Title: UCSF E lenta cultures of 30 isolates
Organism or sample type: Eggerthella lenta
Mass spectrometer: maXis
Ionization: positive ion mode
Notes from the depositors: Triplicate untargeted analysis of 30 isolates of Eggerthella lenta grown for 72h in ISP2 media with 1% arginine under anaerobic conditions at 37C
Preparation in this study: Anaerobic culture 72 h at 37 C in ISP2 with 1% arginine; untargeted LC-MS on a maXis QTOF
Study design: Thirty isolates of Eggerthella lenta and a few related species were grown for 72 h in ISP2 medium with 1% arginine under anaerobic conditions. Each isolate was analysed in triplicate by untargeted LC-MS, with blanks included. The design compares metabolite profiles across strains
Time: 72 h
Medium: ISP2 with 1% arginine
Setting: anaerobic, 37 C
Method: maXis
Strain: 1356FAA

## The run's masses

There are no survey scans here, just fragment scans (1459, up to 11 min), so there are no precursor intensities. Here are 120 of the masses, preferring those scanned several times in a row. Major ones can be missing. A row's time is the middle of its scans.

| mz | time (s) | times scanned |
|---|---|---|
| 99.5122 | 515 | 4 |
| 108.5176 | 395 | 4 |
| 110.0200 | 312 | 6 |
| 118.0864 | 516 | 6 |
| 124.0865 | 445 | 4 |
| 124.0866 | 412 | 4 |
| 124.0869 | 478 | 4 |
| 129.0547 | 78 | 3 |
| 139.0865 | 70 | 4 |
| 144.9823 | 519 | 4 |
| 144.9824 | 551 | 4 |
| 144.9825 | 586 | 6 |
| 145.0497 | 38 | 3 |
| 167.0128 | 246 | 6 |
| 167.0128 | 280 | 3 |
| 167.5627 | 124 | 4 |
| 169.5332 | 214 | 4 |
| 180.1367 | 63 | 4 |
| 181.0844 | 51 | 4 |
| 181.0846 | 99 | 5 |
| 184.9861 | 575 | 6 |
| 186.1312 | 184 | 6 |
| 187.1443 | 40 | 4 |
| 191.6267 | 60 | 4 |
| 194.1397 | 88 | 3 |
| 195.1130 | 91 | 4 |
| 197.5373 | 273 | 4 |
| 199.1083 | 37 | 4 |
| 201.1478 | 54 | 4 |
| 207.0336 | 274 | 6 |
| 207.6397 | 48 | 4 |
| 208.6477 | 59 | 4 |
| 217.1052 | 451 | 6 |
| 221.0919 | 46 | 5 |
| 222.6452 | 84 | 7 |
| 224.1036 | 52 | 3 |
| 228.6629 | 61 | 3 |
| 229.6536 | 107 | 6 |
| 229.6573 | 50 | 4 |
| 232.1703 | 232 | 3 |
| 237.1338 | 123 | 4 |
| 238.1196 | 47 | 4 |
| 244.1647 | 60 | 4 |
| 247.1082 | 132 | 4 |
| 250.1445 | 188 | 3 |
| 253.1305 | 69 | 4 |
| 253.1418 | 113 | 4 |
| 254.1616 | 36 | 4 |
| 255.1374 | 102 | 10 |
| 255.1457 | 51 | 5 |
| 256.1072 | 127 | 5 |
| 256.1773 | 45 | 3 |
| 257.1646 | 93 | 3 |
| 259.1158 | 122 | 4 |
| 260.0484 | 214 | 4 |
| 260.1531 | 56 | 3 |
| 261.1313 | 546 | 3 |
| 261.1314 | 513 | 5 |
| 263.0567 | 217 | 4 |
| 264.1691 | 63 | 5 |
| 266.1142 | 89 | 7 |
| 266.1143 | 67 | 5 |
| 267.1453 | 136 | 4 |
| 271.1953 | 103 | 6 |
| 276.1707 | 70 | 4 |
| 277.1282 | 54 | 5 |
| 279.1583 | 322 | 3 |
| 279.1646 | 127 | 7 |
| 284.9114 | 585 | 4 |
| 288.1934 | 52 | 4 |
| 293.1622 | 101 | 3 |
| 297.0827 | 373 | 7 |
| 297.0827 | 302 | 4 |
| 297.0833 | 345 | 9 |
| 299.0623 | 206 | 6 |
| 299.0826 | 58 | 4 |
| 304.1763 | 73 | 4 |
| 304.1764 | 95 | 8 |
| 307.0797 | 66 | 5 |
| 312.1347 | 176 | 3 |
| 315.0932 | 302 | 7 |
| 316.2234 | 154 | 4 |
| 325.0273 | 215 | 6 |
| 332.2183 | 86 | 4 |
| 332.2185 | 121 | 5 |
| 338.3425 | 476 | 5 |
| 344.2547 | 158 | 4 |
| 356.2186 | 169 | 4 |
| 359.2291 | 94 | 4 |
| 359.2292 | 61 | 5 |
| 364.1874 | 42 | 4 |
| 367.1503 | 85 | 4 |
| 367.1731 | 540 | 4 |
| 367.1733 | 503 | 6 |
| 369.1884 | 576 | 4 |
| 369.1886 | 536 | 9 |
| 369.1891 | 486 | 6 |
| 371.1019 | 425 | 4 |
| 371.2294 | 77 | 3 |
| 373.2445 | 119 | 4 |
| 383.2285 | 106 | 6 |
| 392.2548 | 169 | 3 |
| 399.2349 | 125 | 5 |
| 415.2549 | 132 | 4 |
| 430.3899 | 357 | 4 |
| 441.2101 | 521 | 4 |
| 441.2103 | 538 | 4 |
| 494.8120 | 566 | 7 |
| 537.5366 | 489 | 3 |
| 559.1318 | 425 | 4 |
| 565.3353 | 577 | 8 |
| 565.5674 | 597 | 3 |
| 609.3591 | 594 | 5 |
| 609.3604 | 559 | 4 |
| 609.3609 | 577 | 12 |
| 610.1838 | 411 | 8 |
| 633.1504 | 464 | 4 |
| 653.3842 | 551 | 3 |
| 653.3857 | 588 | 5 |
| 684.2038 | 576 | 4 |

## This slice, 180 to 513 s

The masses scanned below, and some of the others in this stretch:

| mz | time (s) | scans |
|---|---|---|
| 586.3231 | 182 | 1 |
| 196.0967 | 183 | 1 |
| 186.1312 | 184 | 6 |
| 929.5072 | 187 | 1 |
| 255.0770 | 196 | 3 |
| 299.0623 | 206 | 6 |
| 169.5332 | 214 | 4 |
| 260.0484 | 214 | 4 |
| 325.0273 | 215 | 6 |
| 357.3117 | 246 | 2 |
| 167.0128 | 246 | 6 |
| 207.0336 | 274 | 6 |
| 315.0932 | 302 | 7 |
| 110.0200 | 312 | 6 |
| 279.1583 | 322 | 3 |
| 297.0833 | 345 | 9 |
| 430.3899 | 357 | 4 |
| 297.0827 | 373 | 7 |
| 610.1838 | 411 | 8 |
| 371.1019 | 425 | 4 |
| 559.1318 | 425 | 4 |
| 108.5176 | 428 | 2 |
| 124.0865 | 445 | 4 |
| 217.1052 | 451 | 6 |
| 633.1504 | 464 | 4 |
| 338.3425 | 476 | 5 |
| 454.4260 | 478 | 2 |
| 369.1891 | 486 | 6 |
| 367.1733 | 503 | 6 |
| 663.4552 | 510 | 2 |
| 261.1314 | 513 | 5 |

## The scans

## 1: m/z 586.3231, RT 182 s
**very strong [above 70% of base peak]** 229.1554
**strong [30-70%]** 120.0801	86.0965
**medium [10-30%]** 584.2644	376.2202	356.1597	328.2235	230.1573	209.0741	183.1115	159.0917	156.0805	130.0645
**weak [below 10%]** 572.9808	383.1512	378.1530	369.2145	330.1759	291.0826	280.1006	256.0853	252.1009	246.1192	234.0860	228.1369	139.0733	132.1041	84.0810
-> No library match. No confident formula. By mass alone: 159.0917 C10H11N2+, 156.0805 C11H10N+, 86.0965 C5H12N+, 84.0810 C5H10N+. Possible markers: 159.0917 (tryptophan immonium), 86.0965 (leucine or isoleucine immonium).

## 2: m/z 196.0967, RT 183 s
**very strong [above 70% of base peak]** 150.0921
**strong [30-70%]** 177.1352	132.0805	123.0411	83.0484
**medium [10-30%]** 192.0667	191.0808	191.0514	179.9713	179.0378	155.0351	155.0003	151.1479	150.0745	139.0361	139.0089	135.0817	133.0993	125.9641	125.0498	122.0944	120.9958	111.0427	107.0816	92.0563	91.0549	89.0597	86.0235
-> Composition C10H14NO3+; not identified further.

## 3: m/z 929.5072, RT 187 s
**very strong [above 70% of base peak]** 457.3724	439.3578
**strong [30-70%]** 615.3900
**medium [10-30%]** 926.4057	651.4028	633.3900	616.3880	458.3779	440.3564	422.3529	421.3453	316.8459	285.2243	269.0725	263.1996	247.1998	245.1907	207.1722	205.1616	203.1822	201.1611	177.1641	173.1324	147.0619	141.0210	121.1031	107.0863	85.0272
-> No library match. No confident formula. By mass alone: 173.1324 C13H17+, 107.0863 C8H11+.

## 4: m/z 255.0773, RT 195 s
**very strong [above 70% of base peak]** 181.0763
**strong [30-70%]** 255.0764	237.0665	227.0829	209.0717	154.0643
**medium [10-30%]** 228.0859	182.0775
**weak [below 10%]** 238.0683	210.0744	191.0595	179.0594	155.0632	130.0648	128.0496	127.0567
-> Likely formula C14H10N2O3 ([M+H]+, ion C14H11N2O3+).
Structure candidates for C14H10N2O3 [M+H]+, most likely first:
- 9H-Pyrido(3,4-b)indole-3-carboxylic acid, 1-acetyl-, CC(=O)c1nc(C(=O)O)cc2c1[nH]c1ccccc12, p=15%
- O=C(O)c1cc2c([nH]c3ccccc32)c(C=CO)n1 (in silico), p=10%
- something else, p=75%
Assigned peaks:
- 128.0496: C9H6N+
- 181.0763: C12H9N2+ (C2H2O3 lost)
- 209.0717: C13H9N2O+ (CH2O2 lost)
- 227.0829: C13H11N2O2+ (CO lost)
- 237.0665: C14H9N2O2+ (H2O lost)
- 255.0764: C14H11N2O3+ (precursor)

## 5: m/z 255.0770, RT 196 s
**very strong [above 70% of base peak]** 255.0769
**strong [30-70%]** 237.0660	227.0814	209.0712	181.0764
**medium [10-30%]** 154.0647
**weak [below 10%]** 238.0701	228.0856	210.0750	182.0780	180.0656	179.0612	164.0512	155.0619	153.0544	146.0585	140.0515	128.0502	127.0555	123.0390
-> Likely formula C14H10N2O3 ([M+H]+, ion C14H11N2O3+).
Structure candidates for C14H10N2O3 [M+H]+, most likely first:
- 9H-Pyrido(3,4-b)indole-3-carboxylic acid, 1-acetyl-, CC(=O)c1nc(C(=O)O)cc2c1[nH]c1ccccc12, p=15%
- O=C(O)c1cc2c([nH]c3ccccc32)c(C=CO)n1 (in silico), p=10%
- something else, p=75%
Assigned peaks:
- 128.0502: C9H6N+
- 154.0647: C11H8N+
- 179.0612: C12H7N2+ (C2H4O3 lost)
- 181.0764: C12H9N2+ (C2H2O3 lost)
- 209.0712: C13H9N2O+ (CH2O2 lost)
- 227.0814: C13H11N2O2+ (CO lost)
- 237.0660: C14H9N2O2+ (H2O lost)
- 255.0769: C14H11N2O3+ (precursor)

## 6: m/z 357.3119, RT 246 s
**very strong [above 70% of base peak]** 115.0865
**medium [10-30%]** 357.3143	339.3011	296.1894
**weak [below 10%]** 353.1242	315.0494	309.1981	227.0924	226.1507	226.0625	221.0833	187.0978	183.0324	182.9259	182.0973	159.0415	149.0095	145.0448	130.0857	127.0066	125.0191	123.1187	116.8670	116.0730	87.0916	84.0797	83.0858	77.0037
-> Composition C20H41N2O3+; not identified further. Class: Carboxylic acids and derivatives.
Structure candidates for C20H40N2O3 [M+H]+, most likely first:
- CCCCCCCCCCCCCCC(=O)NCCCC(N)C(=O)O (in silico), p=10%
- 2,5-diaminopentanoic acid pentadecanoic acid, CCCCCCCCCCCCCCC(=O)NC(CCCN)C(=O)O, p=6%
- something else, p=84%
Assigned peaks:
- 83.0858: C6H11+
- 87.0916: C4H11N2+
- 115.0865: C5H11N2O+
- 130.0857: C6H12NO2+
- 339.3011: C20H39N2O2+ (H2O lost)
- 357.3143: C20H41N2O3+ (precursor)

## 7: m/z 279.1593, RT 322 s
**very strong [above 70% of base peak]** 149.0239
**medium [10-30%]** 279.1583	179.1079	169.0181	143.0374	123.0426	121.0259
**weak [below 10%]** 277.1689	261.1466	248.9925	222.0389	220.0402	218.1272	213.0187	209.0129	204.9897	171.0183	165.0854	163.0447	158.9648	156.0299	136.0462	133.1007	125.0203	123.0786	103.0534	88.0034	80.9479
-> Likely formula C16H22O4 ([M+H]+, ion C16H23O4+). Class: Benzene and substituted derivatives.
Structure candidates for C16H22O4 [M+H]+, most likely first:
- Dibutyl phthalate, CCCCOC(=O)c1ccccc1C(=O)OCCCC, p=34%
- Diisobutyl phthalate, CC(C)COC(=O)c1ccccc1C(=O)OCC(C)C, p=4%
- something else, p=62%
Assigned peaks:
- 133.1007: C10H13+
- 149.0239: C8H5O3+
- 179.1079: C11H15O2+
- 279.1583: C16H23O4+ (precursor)

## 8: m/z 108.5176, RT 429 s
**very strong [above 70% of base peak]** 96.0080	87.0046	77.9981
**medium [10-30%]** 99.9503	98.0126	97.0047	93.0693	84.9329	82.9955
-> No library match. No confident formula.

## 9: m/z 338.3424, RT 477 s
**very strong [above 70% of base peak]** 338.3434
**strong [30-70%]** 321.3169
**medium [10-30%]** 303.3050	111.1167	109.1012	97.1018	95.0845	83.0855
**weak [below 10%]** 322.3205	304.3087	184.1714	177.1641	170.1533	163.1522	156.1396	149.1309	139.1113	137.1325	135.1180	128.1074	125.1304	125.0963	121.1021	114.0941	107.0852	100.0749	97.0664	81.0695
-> Likely formula C22H43NO ([M+H]+, ion C22H44NO+). Class: Fatty Acyls.
Assigned peaks:
- 81.0695: C6H9+
- 83.0855: C6H11+
- 97.1018: C7H13+
- 100.0749: C5H10NO+
- 107.0852: C8H11+
- 109.1012: C8H13+
- 111.1167: C8H15+
- 121.1021: C9H13+
- 125.0963: C8H13O+
- 128.1074: C7H14NO+
- 135.1180: C10H15+
- 137.1325: C10H17+
- 139.1113: C9H15O+
- 156.1396: C9H18NO+
- 170.1533: C10H20NO+
- 177.1641: C13H21+
- 303.3050: C22H39+ (H2O + NH3 lost)
- 321.3169: C22H41O+ (NH3 lost)
- 338.3434: C22H44NO+ (precursor)

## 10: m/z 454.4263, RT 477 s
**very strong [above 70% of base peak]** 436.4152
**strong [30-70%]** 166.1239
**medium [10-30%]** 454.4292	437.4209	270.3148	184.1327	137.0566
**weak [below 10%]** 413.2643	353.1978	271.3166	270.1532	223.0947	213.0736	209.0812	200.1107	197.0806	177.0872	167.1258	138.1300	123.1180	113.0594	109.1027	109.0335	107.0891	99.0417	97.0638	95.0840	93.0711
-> Composition C28H56NO3+; not identified further.
Assigned peaks:
- 93.0711: C7H9+
- 113.0594: C6H9O2+
- 123.1180: C9H15+
- 166.1239: C10H16NO+
- 184.1327: C10H18NO2+
- 270.3148: C18H40N+
- 436.4152: C28H54NO2+ (H2O lost)
- 454.4292: C28H56NO3+ (precursor)

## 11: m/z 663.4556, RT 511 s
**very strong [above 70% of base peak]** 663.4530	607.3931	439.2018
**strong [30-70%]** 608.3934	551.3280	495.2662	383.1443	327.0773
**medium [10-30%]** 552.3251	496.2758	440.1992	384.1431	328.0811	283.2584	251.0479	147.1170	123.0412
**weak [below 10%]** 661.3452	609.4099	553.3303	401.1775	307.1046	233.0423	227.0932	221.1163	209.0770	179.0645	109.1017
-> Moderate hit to Tris(2,4-di-tert-butylphenyl)phosphate, CC(C)(C)c1ccc(OP(=O)(Oc2ccc(C(C)(C)C)cc2C(C)(C)C)Oc2ccc(C(C)(C)C)cc2C(C)(C)C)c(C(C)(C)C)c1; C42H63O4P as [M+H]+. The formula is firmer than the structure. Compound class: Organic acids and derivatives / Organic phosphoric acids and derivatives.
Assigned peaks:
- 327.0773: C18H16O4P+
- 439.2018: C26H32O4P+
- 495.2662: C30H40O4P+
- 496.2758: C30H41O4P+•
- 551.3280: C34H48O4P+
- 607.3931: C38H56O4P+ (C4H8 lost)
- 663.4530: C42H64O4P+ (precursor)

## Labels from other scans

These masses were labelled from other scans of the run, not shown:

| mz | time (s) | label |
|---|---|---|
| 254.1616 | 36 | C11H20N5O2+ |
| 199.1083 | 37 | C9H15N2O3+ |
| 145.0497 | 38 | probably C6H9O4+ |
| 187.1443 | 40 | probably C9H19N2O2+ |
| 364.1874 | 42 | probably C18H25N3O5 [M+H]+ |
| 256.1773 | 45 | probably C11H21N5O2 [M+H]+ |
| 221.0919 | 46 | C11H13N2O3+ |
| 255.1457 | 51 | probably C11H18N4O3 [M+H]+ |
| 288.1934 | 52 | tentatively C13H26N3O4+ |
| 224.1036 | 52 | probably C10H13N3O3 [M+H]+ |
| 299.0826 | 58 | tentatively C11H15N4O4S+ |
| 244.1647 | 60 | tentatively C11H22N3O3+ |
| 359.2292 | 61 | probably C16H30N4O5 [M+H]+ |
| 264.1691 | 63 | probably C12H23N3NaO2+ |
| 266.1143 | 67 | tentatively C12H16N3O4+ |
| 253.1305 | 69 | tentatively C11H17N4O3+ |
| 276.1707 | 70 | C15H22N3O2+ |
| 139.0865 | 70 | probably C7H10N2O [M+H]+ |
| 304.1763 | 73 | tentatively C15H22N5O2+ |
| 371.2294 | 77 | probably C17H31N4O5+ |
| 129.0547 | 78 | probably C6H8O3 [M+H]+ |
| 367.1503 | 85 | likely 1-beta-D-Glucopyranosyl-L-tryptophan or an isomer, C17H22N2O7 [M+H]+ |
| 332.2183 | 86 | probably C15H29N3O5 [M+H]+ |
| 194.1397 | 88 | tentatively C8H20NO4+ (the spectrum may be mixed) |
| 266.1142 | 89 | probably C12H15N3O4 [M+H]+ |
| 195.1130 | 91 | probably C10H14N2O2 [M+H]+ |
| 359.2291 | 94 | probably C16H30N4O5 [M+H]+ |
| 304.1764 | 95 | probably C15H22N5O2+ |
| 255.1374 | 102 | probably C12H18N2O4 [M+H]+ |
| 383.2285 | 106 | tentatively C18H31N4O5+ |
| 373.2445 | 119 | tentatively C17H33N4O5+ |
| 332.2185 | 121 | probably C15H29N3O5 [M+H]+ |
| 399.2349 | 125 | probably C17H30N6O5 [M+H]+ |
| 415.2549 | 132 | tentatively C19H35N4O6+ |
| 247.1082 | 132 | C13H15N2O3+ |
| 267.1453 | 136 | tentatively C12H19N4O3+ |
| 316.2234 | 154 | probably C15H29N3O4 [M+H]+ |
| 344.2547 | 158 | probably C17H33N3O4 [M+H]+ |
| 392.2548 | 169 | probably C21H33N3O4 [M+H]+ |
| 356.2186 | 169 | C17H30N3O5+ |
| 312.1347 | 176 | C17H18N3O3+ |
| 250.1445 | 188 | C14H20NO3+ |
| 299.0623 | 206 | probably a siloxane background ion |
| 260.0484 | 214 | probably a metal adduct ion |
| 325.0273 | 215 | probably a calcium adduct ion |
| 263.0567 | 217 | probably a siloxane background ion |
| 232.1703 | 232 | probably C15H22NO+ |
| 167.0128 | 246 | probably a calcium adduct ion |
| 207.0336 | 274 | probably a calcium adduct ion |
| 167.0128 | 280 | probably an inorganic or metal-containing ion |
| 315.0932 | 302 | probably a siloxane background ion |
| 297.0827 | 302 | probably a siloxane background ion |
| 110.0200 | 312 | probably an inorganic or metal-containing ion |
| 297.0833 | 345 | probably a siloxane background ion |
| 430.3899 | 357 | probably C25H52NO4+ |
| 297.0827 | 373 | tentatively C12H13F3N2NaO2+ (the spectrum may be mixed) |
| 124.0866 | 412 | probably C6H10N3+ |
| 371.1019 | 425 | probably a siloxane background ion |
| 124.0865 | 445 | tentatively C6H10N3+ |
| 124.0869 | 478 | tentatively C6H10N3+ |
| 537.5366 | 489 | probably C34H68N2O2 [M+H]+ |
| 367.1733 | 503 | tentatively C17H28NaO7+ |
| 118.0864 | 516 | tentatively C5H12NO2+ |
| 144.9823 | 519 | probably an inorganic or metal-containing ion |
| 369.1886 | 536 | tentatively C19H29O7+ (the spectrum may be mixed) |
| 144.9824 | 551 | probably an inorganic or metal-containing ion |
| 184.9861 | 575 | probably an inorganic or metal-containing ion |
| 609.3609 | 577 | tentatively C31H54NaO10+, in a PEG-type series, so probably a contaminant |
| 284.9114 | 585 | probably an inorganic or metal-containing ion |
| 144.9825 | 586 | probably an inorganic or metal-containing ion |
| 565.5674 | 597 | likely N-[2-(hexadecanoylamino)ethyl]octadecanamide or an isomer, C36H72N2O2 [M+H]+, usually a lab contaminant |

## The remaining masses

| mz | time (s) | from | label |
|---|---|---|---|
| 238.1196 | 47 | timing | probably [M+H-NH3]+ of the molecule that gives 255.1457 (C11H18N4O3) |
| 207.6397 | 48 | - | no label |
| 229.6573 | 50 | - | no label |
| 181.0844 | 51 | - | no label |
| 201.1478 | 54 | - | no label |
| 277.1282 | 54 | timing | probably [M+Na]+ of the molecule that gives 255.1457 (C11H18N4O3) |
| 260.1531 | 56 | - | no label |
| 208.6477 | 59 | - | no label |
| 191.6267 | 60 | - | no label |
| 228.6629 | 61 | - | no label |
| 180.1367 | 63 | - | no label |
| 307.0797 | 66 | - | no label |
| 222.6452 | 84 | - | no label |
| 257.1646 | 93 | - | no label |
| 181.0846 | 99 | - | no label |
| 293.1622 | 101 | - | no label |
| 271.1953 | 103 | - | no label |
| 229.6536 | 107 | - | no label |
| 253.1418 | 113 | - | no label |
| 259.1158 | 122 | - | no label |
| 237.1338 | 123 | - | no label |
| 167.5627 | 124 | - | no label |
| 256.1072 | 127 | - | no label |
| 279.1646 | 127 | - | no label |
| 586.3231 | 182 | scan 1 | no label |
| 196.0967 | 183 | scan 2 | probably C10H14NO3+ |
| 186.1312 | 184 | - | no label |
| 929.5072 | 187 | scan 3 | no label |
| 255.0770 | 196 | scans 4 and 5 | probably C14H10N2O3 [M+H]+ |
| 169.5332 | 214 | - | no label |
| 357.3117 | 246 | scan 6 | C20H41N2O3+ |
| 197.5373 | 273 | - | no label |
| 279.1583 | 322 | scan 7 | probably C16H22O4 [M+H]+ |
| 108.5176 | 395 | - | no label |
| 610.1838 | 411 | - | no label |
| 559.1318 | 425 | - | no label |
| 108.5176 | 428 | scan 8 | no label |
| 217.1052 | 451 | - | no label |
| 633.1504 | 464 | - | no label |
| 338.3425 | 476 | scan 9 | probably C22H43NO [M+H]+ |
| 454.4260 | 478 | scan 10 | C28H56NO3+ |
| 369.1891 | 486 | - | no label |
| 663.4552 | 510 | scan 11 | tentatively Tris(2,4-di-tert-butylphenyl)phosphate or an isomer, C42H63O4P [M+H]+, usually a lab contaminant |
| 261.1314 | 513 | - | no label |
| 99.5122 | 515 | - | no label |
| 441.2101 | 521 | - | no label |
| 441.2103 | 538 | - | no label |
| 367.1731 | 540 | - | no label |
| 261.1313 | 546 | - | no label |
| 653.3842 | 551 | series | probably an ethoxylated polymer, one of a series 44.026 Da apart in neutral mass |
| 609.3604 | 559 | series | probably an ethoxylated polymer, one of a series 44.026 Da apart in neutral mass |
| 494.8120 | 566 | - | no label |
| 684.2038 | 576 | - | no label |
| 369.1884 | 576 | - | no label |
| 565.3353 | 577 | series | probably an ethoxylated polymer, one of a series 44.026 Da apart in neutral mass |
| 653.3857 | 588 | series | probably an ethoxylated polymer, one of a series 44.026 Da apart in neutral mass |
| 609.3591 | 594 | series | probably an ethoxylated polymer, one of a series 44.026 Da apart in neutral mass |

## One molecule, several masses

- At 51 s, 3 masses probably come from one molecule, C11H18N4O3: 255.1457 [M+H]+, 277.1282 [M+Na]+ and 238.1196 [M+H-NH3]+.